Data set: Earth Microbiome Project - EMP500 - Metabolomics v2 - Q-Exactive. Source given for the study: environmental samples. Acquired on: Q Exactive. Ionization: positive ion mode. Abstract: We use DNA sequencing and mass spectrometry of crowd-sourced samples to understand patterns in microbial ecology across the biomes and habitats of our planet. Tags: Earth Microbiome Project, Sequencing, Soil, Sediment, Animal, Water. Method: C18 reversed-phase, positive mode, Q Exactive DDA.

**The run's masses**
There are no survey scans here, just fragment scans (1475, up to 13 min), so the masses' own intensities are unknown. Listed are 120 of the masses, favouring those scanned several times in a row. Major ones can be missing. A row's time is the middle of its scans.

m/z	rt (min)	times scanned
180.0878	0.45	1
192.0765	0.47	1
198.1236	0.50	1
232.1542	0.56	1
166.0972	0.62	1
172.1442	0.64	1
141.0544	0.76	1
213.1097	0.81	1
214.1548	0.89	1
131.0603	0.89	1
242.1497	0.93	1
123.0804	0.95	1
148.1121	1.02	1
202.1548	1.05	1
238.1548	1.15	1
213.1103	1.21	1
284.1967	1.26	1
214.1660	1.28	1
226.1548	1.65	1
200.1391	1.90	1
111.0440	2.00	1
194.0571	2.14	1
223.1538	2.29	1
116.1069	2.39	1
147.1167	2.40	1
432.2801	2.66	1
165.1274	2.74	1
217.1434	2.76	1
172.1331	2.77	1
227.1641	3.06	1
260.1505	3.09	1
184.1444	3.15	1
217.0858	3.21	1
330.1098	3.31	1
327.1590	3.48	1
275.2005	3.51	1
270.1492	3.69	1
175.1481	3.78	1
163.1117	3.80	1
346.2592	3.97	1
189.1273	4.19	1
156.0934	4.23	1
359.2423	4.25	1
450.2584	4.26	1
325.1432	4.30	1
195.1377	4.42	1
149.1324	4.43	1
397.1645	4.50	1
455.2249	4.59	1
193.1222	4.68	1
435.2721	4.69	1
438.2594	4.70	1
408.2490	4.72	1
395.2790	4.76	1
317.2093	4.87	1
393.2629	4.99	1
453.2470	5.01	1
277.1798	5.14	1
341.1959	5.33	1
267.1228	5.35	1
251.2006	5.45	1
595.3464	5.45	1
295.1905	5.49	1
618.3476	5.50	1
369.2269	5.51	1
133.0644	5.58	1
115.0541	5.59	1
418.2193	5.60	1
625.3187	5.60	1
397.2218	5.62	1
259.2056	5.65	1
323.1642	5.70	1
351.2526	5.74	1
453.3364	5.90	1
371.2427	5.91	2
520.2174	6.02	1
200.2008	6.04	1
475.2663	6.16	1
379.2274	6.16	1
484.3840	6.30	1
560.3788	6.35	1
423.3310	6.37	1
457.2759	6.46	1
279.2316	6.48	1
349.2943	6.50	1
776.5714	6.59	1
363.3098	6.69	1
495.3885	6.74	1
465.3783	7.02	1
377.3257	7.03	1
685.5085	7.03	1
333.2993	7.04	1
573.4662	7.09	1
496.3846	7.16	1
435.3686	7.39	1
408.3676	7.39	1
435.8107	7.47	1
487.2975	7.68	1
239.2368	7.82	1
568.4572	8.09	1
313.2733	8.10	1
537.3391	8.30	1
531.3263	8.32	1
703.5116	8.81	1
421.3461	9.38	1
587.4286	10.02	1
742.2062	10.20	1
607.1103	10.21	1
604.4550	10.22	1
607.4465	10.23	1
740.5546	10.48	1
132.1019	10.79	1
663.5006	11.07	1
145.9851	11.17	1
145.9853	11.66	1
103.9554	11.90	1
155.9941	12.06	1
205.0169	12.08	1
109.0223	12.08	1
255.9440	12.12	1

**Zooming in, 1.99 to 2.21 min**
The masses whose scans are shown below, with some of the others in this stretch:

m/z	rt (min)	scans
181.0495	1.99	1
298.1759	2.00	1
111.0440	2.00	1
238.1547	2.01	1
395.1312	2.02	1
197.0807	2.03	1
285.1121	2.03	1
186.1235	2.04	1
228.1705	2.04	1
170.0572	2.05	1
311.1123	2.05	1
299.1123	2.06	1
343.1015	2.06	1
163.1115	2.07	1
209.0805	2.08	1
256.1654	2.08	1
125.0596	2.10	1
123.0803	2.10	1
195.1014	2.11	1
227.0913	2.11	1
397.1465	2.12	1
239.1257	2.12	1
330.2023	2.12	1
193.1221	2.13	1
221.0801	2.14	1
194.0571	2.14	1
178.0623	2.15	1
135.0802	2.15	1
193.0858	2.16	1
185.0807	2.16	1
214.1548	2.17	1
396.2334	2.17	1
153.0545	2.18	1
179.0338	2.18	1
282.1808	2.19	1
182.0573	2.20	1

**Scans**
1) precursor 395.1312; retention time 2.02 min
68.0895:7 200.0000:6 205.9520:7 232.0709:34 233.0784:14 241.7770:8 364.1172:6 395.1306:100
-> Ion C17H24NaO9+, likely [M+Na]+ of C17H24O9; structure open. This scan alone may not settle the call. Estimated probability 0.82.
Annotated peaks:
  m/z 395.1306 C17H24NaO9+ precursor
  m/z 233.0784 C11H14NaO4+ (C6H10O5 lost)
  m/z 232.0709 C11H13NaO4+•
Chance of each structure for C17H24O9 [M+Na]+:
  Syringin, COc1cc(C=CCO)cc(OC)c1OC1OC(CO)C(O)C(O)C1O 0.12
  C=CCc1cc(OC)c(OC2OC(CO)C(O)C(O)C2O)c(OC)c1O (in silico) 0.08
  COc1ccc(C=CCO)c(OC)c1OC1OC(CO)C(O)C(O)C1O 0.05
  COc1cc(C=CCO)c(OC)c(OC2OC(CO)C(O)C(O)C2O)c1 0.04
  not listed 0.71

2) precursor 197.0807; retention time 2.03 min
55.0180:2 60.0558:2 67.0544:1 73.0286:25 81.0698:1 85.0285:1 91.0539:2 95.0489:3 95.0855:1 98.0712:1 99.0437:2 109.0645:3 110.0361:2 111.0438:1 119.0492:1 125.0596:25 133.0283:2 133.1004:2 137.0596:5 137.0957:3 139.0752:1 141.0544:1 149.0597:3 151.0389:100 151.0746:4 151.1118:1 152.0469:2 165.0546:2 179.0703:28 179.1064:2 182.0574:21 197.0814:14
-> Composition C10H13O4+; not identified further. Estimated probability 1.00. Class: Organooxygen compounds.
Annotated peaks:
  m/z 197.0814 C10H13O4+ precursor
  m/z 182.0574 C9H10O4+•
  m/z 179.0703 C10H11O3+ (H2O lost)
  m/z 151.0389 C8H7O3+ (C2H6O lost)
  m/z 137.0596 C8H9O2+ (C2H4O2 lost)
  m/z 125.0596 C7H9O2+ (C3H4O2 lost)
  m/z 73.0286 C3H5O2+ (C7H8O2 lost)

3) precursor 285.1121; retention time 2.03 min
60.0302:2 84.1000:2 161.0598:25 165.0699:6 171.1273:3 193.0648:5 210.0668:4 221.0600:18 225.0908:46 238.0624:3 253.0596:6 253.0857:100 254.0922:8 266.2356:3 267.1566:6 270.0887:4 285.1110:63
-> [M+H-H2O]+ of C17H18O5; a weak lead is guaiacyl chalcone, COc1cc(C=CC(O)c2ccc(O)c(OC)c2)ccc1O or something close to it. Estimated probability 0.51.
Annotated peaks:
  m/z 285.1110 C17H17O4+ precursor
  m/z 253.0857 C16H13O3+ (CH4O lost)
  m/z 225.0908 C15H13O2+ (C2H4O2 lost)
  m/z 221.0600 C15H9O2+
  m/z 193.0648 C14H9O+ (C3H8O3 lost)
  m/z 165.0699 C13H9+ (C4H8O4 lost)
  m/z 161.0598 C10H9O2+ (C7H8O2 lost)
Chance of each structure:
  guaiacyl chalcone, COc1cc(C=CC(O)c2ccc(O)c(OC)c2)ccc1O as [M+H-H2O]+ 0.48
  COc1cc(C=C=Cc2ccc(O)c(OC)c2)ccc1O as [M+H]+ 0.04
  not listed 0.48

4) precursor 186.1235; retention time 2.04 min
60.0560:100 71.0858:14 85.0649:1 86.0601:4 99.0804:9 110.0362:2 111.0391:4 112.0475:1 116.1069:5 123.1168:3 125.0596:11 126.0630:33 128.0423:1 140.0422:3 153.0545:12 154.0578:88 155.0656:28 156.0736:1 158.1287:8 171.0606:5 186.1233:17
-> Ion C8H16N3O2+, likely [M+H]+ of C8H15N3O2; structure open.

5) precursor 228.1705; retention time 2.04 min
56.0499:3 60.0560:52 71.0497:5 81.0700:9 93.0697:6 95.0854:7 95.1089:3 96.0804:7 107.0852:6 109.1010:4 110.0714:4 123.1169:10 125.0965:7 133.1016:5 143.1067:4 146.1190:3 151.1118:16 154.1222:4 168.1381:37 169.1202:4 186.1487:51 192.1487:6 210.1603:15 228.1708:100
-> Tentative composition C11H22N3O2+. Estimated probability 0.62.
Annotated peaks:
  m/z 228.1708 C11H22N3O2+ precursor
  m/z 210.1603 C11H20N3O+ (H2O lost)
  m/z 192.1487 C11H18N3+ (2 H2O lost)
  m/z 186.1487 C10H20NO2+ (CH2N2 lost)
  m/z 168.1381 C10H18NO+ (CH4N2O lost)
  m/z 154.1222 C9H16NO+ (C2H6N2O lost)
  m/z 151.1118 C10H15O+ (CH7N3O lost)
  m/z 143.1067 C8H15O2+ (C3H7N3 lost)
  m/z 133.1016 C10H13+
  m/z 125.0965 C8H13O+ (C3H9N3O lost)
  m/z 123.1169 C9H15+ (C2H7N3O2 lost)
  m/z 110.0714 C5H8N3+ (C6H14O2 lost)
  m/z 109.1010 C8H13+ (C3H9N3O2 lost)
  m/z 107.0852 C8H11+ (C3H11N3O2 lost)
  m/z 96.0804 C6H10N+ (C5H12N2O2 lost)
  m/z 95.0854 C7H11+ (C4H11N3O2 lost)
  m/z 93.0697 C7H9+ (C4H13N3O2 lost)
  m/z 81.0700 C6H9+ (C5H13N3O2 lost)
  m/z 71.0497 C4H7O+ (C7H15N3O lost)
  m/z 56.0499 C3H6N+ (C8H16N2O2 lost)

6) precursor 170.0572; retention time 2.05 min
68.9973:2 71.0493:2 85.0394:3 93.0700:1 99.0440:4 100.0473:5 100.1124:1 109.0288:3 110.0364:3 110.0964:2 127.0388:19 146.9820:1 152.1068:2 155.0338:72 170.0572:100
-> [M+Na]+ of C9H9NO; a weak lead is 3-methyl-2-oxindole, CC1C(O)=Nc2ccccc21 or something close to it. This ion alone may not settle the call. Estimated probability 0.59.
Annotated peaks:
  m/z 170.0572 C9H9NNaO+ precursor
  m/z 155.0338 C8H6NNaO+•
  m/z 127.0388 C7H6NNa+•

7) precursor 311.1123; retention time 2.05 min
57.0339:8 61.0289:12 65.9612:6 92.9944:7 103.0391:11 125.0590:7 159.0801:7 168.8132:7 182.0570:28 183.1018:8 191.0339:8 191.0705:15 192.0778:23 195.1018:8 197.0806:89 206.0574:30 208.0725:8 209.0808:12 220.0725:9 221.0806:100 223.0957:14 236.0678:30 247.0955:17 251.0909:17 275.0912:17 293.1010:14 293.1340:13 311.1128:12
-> Composition C15H19O7+; not identified further. Estimated probability 0.99.
Annotated peaks:
  m/z 311.1128 C15H19O7+ precursor
  m/z 293.1010 C15H17O6+ (H2O lost)
  m/z 275.0912 C15H15O5+ (2 H2O lost)
  m/z 251.0909 C13H15O5+ (C2H4O2 lost)
  m/z 247.0955 C14H15O4+ (CH2O2 + H2O lost)
  m/z 236.0678 C12H12O5+•
  m/z 223.0957 C12H15O4+ (C3H4O3 lost)
  m/z 221.0806 C12H13O4+ (C3H6O3 lost)
  m/z 209.0808 C11H13O4+ (C4H6O3 lost)
  m/z 206.0574 C11H10O4+•
  m/z 197.0806 C10H13O4+ (C5H6O3 lost)
  m/z 195.1018 C11H15O3+ (C4H4O4 lost)
  m/z 192.0778 C11H12O3+•
  m/z 191.0705 C11H11O3+ (C4H8O4 lost)
  m/z 191.0339 C10H7O4+ (C5H12O3 lost)
  m/z 183.1018 C10H15O3+ (C5H4O4 lost)
  m/z 182.0570 C9H10O4+•
  m/z 159.0801 C11H11O+ (C4H8O6 lost)
  m/z 125.0590 C7H9O2+ (C8H10O5 lost)
  m/z 103.0391 C4H7O3+
  m/z 61.0289 C2H5O2+
  m/z 57.0339 C3H5O+

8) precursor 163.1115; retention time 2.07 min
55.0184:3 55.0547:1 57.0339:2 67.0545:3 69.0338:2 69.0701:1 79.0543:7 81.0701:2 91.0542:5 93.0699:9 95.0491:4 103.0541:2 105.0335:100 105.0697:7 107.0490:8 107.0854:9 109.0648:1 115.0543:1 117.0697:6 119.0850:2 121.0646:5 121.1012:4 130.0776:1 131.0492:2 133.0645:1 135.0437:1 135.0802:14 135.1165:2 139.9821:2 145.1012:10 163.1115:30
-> Composition C11H15O+; not identified further. Estimated probability 1.00.
Annotated peaks:
  m/z 163.1115 C11H15O+ precursor
  m/z 145.1012 C11H13+ (H2O lost)
  m/z 135.0802 C9H11O+ (C2H4 lost)
  m/z 121.1012 C9H13+ (C2H2O lost)
  m/z 121.0646 C8H9O+ (C3H6 lost)
  m/z 117.0697 C9H9+ (C2H6O lost)
  m/z 107.0854 C8H11+ (C3H4O lost)
  m/z 107.0490 C7H7O+ (C4H8 lost)
  m/z 105.0697 C8H9+ (C3H6O lost)
  m/z 105.0335 C7H5O+ (C4H10 lost)
  m/z 95.0491 C6H7O+ (C5H8 lost)
  m/z 93.0699 C7H9+ (C4H6O lost)
  m/z 91.0542 C7H7+ (C4H8O lost)
  m/z 79.0543 C6H7+ (C5H8O lost)

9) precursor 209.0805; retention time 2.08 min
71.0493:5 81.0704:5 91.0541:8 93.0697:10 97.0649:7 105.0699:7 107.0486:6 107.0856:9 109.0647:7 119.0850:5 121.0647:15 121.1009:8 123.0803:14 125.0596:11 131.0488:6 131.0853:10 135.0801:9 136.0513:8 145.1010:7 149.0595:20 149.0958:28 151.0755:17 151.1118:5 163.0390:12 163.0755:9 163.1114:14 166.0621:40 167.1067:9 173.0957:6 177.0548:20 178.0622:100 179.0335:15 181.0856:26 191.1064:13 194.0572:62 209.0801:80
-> Composition C11H13O4+; not identified further. Estimated probability 0.99.
Annotated peaks:
  m/z 209.0801 C11H13O4+ precursor
  m/z 194.0572 C10H10O4+•
  m/z 181.0856 C10H13O3+ (CO lost)
  m/z 179.0335 C9H7O4+ (C2H6 lost)
  m/z 178.0622 C10H10O3+•
  m/z 177.0548 C10H9O3+ (CH4O lost)
  m/z 166.0621 C9H10O3+•
  m/z 163.0755 C10H11O2+ (CH2O2 lost)
  m/z 163.0390 C9H7O3+ (C2H6O lost)
  m/z 151.0755 C9H11O2+ (C2H2O2 lost)
  m/z 149.0595 C9H9O2+ (C2H4O2 lost)
  m/z 135.0801 C9H11O+ (C2H2O3 lost)
  m/z 131.0853 C10H11+ (CH2O4 lost)
  m/z 131.0488 C9H7O+ (C2H6O3 lost)
  m/z 125.0596 C7H9O2+ (C4H4O2 lost)
  m/z 123.0803 C8H11O+ (C3H2O3 lost)
  m/z 121.1009 C9H13+ (C2O4 lost)
  m/z 121.0647 C8H9O+ (C3H4O3 lost)
  m/z 119.0850 C9H11+ (C2H2O4 lost)
  m/z 109.0647 C7H9O+ (C4H4O3 lost)
  m/z 107.0856 C8H11+ (C3H2O4 lost)
  m/z 107.0486 C7H7O+ (C4H6O3 lost)
  m/z 105.0699 C8H9+ (C3H4O4 lost)
  m/z 97.0649 C6H9O+ (C5H4O3 lost)
  m/z 93.0697 C7H9+ (C4H4O4 lost)
  m/z 91.0541 C7H7+ (C4H6O4 lost)
  m/z 81.0704 C6H9+ (C5H4O4 lost)
  m/z 71.0493 C4H7O+ (C7H6O3 lost)

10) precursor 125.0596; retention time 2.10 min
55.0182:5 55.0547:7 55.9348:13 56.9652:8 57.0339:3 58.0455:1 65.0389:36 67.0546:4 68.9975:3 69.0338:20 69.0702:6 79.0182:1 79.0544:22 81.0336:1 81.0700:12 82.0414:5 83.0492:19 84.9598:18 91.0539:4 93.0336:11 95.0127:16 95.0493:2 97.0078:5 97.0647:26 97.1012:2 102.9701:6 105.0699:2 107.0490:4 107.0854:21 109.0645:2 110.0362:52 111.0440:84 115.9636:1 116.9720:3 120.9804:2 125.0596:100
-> Composition C7H9O2+; not identified further. Possibly formed in the source. Estimated probability 1.00.
Annotated peaks:
  m/z 125.0596 C7H9O2+ precursor
  m/z 111.0440 C6H7O2+ (CH2 lost)
  m/z 110.0362 C6H6O2+•
  m/z 107.0490 C7H7O+ (H2O lost)
  m/z 97.0647 C6H9O+ (CO lost)
  m/z 95.0127 C5H3O2+ (C2H6 lost)
  m/z 93.0336 C6H5O+ (CH4O lost)
  m/z 83.0492 C5H7O+ (C2H2O lost)
  m/z 81.0700 C6H9+ (CO2 lost)
  m/z 79.0544 C6H7+ (CH2O2 lost)
  m/z 69.0702 C5H9+ (C2O2 lost)
  m/z 69.0338 C4H5O+ (C3H4O lost)
  m/z 67.0546 C5H7+ (C2H2O2 lost)
  m/z 65.0389 C5H5+ (C2H4O2 lost)
  m/z 55.0547 C4H7+ (C3H2O2 lost)
  m/z 55.0182 C3H3O+ (C4H6O lost)

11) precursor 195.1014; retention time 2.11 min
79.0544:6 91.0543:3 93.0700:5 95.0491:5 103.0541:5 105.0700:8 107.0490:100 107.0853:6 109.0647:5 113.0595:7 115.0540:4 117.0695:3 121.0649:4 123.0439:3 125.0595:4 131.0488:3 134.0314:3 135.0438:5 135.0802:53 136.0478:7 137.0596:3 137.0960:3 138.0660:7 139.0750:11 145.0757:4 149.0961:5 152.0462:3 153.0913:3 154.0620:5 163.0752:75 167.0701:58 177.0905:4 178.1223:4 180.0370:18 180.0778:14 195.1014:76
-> Composition C11H15O3+; not identified further. Estimated probability 1.00.
Annotated peaks:
  m/z 195.1014 C11H15O3+ precursor
  m/z 180.0778 C10H12O3+•
  m/z 177.0905 C11H13O2+ (H2O lost)
  m/z 167.0701 C9H11O3+ (C2H4 lost)
  m/z 163.0752 C10H11O2+ (CH4O lost)
  m/z 149.0961 C10H13O+ (CH2O2 lost)
  m/z 139.0750 C8H11O2+ (C3H4O lost)
  m/z 135.0802 C9H11O+ (C2H4O2 lost)
  m/z 135.0438 C8H7O2+ (C3H8O lost)
  m/z 125.0595 C7H9O2+ (C4H6O lost)
  m/z 121.0649 C8H9O+ (C3H6O2 lost)
  m/z 113.0595 C6H9O2+ (C5H6O lost)
  m/z 109.0647 C7H9O+ (C4H6O2 lost)
  m/z 107.0853 C8H11+ (C3H4O3 lost)
  m/z 107.0490 C7H7O+ (C4H8O2 lost)
  m/z 105.0700 C8H9+ (C3H6O3 lost)
  m/z 103.0541 C8H7+ (C3H8O3 lost)
  m/z 95.0491 C6H7O+ (C5H8O2 lost)
  m/z 93.0700 C7H9+ (C4H6O3 lost)
  m/z 79.0544 C6H7+ (C5H8O3 lost)

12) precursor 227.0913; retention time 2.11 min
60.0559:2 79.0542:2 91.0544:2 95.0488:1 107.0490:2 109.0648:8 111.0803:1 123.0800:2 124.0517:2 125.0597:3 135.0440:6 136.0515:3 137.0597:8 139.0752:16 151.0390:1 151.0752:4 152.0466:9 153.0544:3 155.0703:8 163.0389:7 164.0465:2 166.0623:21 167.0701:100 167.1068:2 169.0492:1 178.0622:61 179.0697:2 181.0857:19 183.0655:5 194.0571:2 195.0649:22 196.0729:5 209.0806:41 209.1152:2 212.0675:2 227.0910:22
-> Ion C11H15O5+, likely [M+H]+ of C11H14O5; structure open. Estimated probability 0.82.
Annotated peaks:
  m/z 227.0910 C11H15O5+ precursor
  m/z 209.0806 C11H13O4+ (H2O lost)
  m/z 195.0649 C10H11O4+ (CH4O lost)
  m/z 183.0655 C9H11O4+ (C2H4O lost)
  m/z 181.0857 C10H13O3+ (CH2O2 lost)
  m/z 178.0622 C10H10O3+•
  m/z 167.0701 C9H11O3+ (C2H4O2 lost)
  m/z 166.0623 C9H10O3+•
  m/z 163.0389 C9H7O3+
  m/z 155.0703 C8H11O3+ (C3H4O2 lost)
  m/z 151.0752 C9H11O2+ (C2H4O3 lost)
  m/z 139.0752 C8H11O2+ (C3H4O3 lost)
  m/z 137.0597 C8H9O2+ (C3H6O3 lost)
  m/z 135.0440 C8H7O2+ (C3H8O3 lost)
  m/z 109.0648 C7H9O+ (C4H6O4 lost)

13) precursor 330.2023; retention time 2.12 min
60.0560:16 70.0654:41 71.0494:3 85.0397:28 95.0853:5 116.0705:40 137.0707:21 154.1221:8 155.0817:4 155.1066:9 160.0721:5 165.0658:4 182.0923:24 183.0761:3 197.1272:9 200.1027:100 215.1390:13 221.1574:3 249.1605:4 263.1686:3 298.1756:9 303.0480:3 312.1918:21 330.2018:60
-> Composition C15H28N3O5+; not identified further. Estimated probability 0.98. Class: Carboxylic acids and derivatives.
Annotated peaks:
  m/z 330.2018 C15H28N3O5+ precursor
  m/z 312.1918 C15H26N3O4+ (H2O lost)
  m/z 298.1756 C14H24N3O4+ (CH4O lost)
  m/z 249.1605 C14H21N2O2+
  m/z 215.1390 C10H19N2O3+ (C5H9NO2 lost)
  m/z 200.1027 C8H14N3O3+ (C7H14O2 lost)
  m/z 182.0923 C8H12N3O2+ (C7H16O3 lost)
  m/z 160.0721 C5H10N3O3+ (C10H18O2 lost)
  m/z 155.1066 C9H15O2+ (C6H13N3O3 lost)
  m/z 154.1221 C9H16NO+ (C6H12N2O4 lost)
  m/z 137.0707 C7H9N2O+ (C8H19NO4 lost)
  m/z 116.0705 C5H10NO2+
  m/z 95.0853 C7H11+
  m/z 85.0397 C3H5N2O+
  m/z 70.0654 C4H8N+

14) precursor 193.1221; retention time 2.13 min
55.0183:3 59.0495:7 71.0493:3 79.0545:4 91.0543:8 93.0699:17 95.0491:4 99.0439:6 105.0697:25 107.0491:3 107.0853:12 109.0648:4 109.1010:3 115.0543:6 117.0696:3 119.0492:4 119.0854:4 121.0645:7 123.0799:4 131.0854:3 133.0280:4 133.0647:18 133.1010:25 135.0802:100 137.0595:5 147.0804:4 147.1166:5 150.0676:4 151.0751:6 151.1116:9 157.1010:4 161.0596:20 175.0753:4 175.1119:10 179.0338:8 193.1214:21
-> Composition C12H17O2+; not identified further. Estimated probability 1.00.
Annotated peaks:
  m/z 193.1214 C12H17O2+ precursor
  m/z 175.1119 C12H15O+ (H2O lost)
  m/z 151.1116 C10H15O+ (C2H2O lost)
  m/z 151.0751 C9H11O2+ (C3H6 lost)
  m/z 147.1166 C11H15+ (CH2O2 lost)
  m/z 137.0595 C8H9O2+ (C4H8 lost)
  m/z 135.0802 C9H11O+ (C3H6O lost)
  m/z 133.1010 C10H13+ (C2H4O2 lost)
  m/z 133.0647 C9H9O+ (C3H8O lost)
  m/z 123.0799 C8H11O+ (C4H6O lost)
  m/z 121.0645 C8H9O+ (C4H8O lost)
  m/z 119.0854 C9H11+ (C3H6O2 lost)
  m/z 119.0492 C8H7O+ (C4H10O lost)
  m/z 115.0543 C9H7+
  m/z 107.0853 C8H11+ (C4H6O2 lost)
  m/z 105.0697 C8H9+ (C4H8O2 lost)
  m/z 99.0439 C5H7O2+ (C7H10 lost)
  m/z 95.0491 C6H7O+ (C6H10O lost)
  m/z 93.0699 C7H9+ (C5H8O2 lost)
  m/z 91.0543 C7H7+ (C5H10O2 lost)
  m/z 59.0495 C3H7O+ (C9H10O lost)

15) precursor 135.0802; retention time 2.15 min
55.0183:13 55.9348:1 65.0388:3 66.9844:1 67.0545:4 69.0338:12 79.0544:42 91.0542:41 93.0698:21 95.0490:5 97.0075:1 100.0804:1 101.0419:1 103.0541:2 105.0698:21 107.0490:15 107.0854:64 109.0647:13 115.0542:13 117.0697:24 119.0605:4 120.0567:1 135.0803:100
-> Composition C9H11O+; not identified further. Estimated probability 1.00.
Annotated peaks:
  m/z 135.0803 C9H11O+ precursor
  m/z 117.0697 C9H9+ (H2O lost)
  m/z 109.0647 C7H9O+ (C2H2 lost)
  m/z 107.0854 C8H11+ (CO lost)
  m/z 107.0490 C7H7O+ (C2H4 lost)
  m/z 105.0698 C8H9+ (CH2O lost)
  m/z 95.0490 C6H7O+ (C3H4 lost)
  m/z 93.0698 C7H9+ (C2H2O lost)
  m/z 91.0542 C7H7+ (C2H4O lost)
  m/z 79.0544 C6H7+ (C3H4O lost)
  m/z 69.0338 C4H5O+ (C5H6 lost)
  m/z 67.0545 C5H7+ (C4H4O lost)
  m/z 65.0388 C5H5+ (C4H6O lost)
  m/z 55.0183 C3H3O+ (C6H8 lost)

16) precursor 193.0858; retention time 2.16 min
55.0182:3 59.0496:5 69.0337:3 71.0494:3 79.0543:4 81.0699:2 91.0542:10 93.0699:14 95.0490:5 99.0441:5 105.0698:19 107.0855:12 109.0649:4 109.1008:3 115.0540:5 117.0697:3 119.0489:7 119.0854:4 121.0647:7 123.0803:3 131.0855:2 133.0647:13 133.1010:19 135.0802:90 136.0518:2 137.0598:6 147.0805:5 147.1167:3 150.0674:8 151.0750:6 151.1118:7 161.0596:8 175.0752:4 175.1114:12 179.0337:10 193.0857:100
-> Composition C11H13O3+; not identified further. Estimated probability 1.00.
Annotated peaks:
  m/z 193.0857 C11H13O3+ precursor
  m/z 175.0752 C11H11O2+ (H2O lost)
  m/z 161.0596 C10H9O2+ (CH4O lost)
  m/z 151.0750 C9H11O2+ (C2H2O lost)
  m/z 147.0805 C10H11O+ (CH2O2 lost)
  m/z 137.0598 C8H9O2+ (C3H4O lost)
  m/z 135.0802 C9H11O+ (C2H2O2 lost)
  m/z 133.0647 C9H9O+ (C2H4O2 lost)
  m/z 121.0647 C8H9O+ (C3H4O2 lost)
  m/z 119.0854 C9H11+ (C2H2O3 lost)
  m/z 119.0489 C8H7O+ (C3H6O2 lost)
  m/z 115.0540 C9H7+ (C2H6O3 lost)
  m/z 107.0855 C8H11+ (C3H2O3 lost)
  m/z 105.0698 C8H9+ (C3H4O3 lost)
  m/z 99.0441 C5H7O2+ (C6H6O lost)
  m/z 95.0490 C6H7O+ (C5H6O2 lost)
  m/z 93.0699 C7H9+ (C4H4O3 lost)
  m/z 91.0542 C7H7+ (C4H6O3 lost)
  m/z 79.0543 C6H7+ (C5H6O3 lost)
  m/z 59.0496 C3H7O+ (C8H6O2 lost)

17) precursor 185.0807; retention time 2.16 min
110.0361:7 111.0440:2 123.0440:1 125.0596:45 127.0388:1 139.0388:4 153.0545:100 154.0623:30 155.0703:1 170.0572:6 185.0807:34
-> 3,4,5-Trimethoxyphenol, C9H12O4, [M+H]+, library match (level 2). SMILES COc1cc(O)cc(OC)c1OC.
Annotated peaks:
  m/z 185.0807 C9H13O4+ precursor
  m/z 155.0703 C8H11O3+ (CH2O lost)
  m/z 154.0623 C8H10O3+•
  m/z 153.0545 C8H9O3+ (CH4O lost)
  m/z 139.0388 C7H7O3+ (C2H6O lost)
  m/z 127.0388 C6H7O3+ (C3H6O lost)
  m/z 125.0596 C7H9O2+ (C2H4O2 lost)
  m/z 123.0440 C7H7O2+ (C2H6O2 lost)
  m/z 111.0440 C6H7O2+ (C3H6O2 lost)

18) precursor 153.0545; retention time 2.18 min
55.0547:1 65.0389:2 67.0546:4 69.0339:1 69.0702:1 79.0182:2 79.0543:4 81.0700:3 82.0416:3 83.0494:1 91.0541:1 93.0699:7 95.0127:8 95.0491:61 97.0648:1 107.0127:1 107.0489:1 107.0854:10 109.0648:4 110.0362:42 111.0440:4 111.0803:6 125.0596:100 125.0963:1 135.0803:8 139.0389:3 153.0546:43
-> Composition C8H9O3+; not identified further. Possibly formed in the source. Estimated probability 1.00.
Annotated peaks:
  m/z 153.0546 C8H9O3+ precursor
  m/z 125.0596 C7H9O2+ (CO lost)
  m/z 110.0362 C6H6O2+•
  m/z 95.0491 C6H7O+ (C2H2O2 lost)
  m/z 95.0127 C5H3O2+ (C3H6O lost)
  m/z 79.0543 C6H7+ (C2H2O3 lost)
  m/z 67.0546 C5H7+ (C3H2O3 lost)

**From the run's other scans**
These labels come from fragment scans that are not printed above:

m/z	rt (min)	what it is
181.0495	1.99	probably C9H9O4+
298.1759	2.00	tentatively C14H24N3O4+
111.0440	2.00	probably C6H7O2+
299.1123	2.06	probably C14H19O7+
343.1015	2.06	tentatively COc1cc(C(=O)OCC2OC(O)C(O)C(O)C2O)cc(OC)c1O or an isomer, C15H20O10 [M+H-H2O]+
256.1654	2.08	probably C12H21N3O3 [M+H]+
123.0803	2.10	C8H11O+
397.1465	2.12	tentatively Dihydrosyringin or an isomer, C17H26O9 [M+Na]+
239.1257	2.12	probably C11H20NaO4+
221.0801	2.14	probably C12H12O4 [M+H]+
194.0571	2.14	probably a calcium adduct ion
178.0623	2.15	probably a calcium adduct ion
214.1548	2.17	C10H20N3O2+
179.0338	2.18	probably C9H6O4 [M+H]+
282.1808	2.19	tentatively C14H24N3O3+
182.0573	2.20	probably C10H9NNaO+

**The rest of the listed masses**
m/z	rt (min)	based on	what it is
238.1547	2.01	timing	probably [M+H-H2O]+ of the molecule that gives 256.1654 (C12H21N3O3)
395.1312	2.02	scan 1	probably C17H24O9 [M+Na]+
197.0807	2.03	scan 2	C10H13O4+
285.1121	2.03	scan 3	tentatively guaiacyl chalcone or an isomer, C17H18O5 [M+H-H2O]+
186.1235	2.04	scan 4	probably C8H15N3O2 [M+H]+
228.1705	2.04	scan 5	tentatively C11H22N3O2+
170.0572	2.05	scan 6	tentatively 3-methyl-2-oxindole or an isomer, C9H9NO [M+Na]+
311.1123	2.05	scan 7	C15H19O7+
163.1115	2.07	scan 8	C11H15O+
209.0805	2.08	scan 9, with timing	probably [M+H-H2O]+ of the molecule that gives 227.0913 (C11H14O5)
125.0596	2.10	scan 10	C7H9O2+
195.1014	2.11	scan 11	C11H15O3+
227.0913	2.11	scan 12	probably C11H14O5 [M+H]+
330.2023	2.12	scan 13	C15H28N3O5+
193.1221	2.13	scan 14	C12H17O2+
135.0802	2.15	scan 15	C9H11O+
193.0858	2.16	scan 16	C11H13O3+
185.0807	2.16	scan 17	putatively 3,4,5-Trimethoxyphenol, C9H12O4 [M+H]+
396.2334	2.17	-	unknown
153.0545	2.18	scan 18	C8H9O3+

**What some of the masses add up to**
- At 2.08 min, 2 masses probably come from one molecule, C12H21N3O3: 256.1654 [M+H]+ and 238.1547 [M+H-H2O]+.
- At 2.11 min, 2 masses probably come from one molecule, C11H14O5: 227.0913 [M+H]+ and 209.0805 [M+H-H2O]+.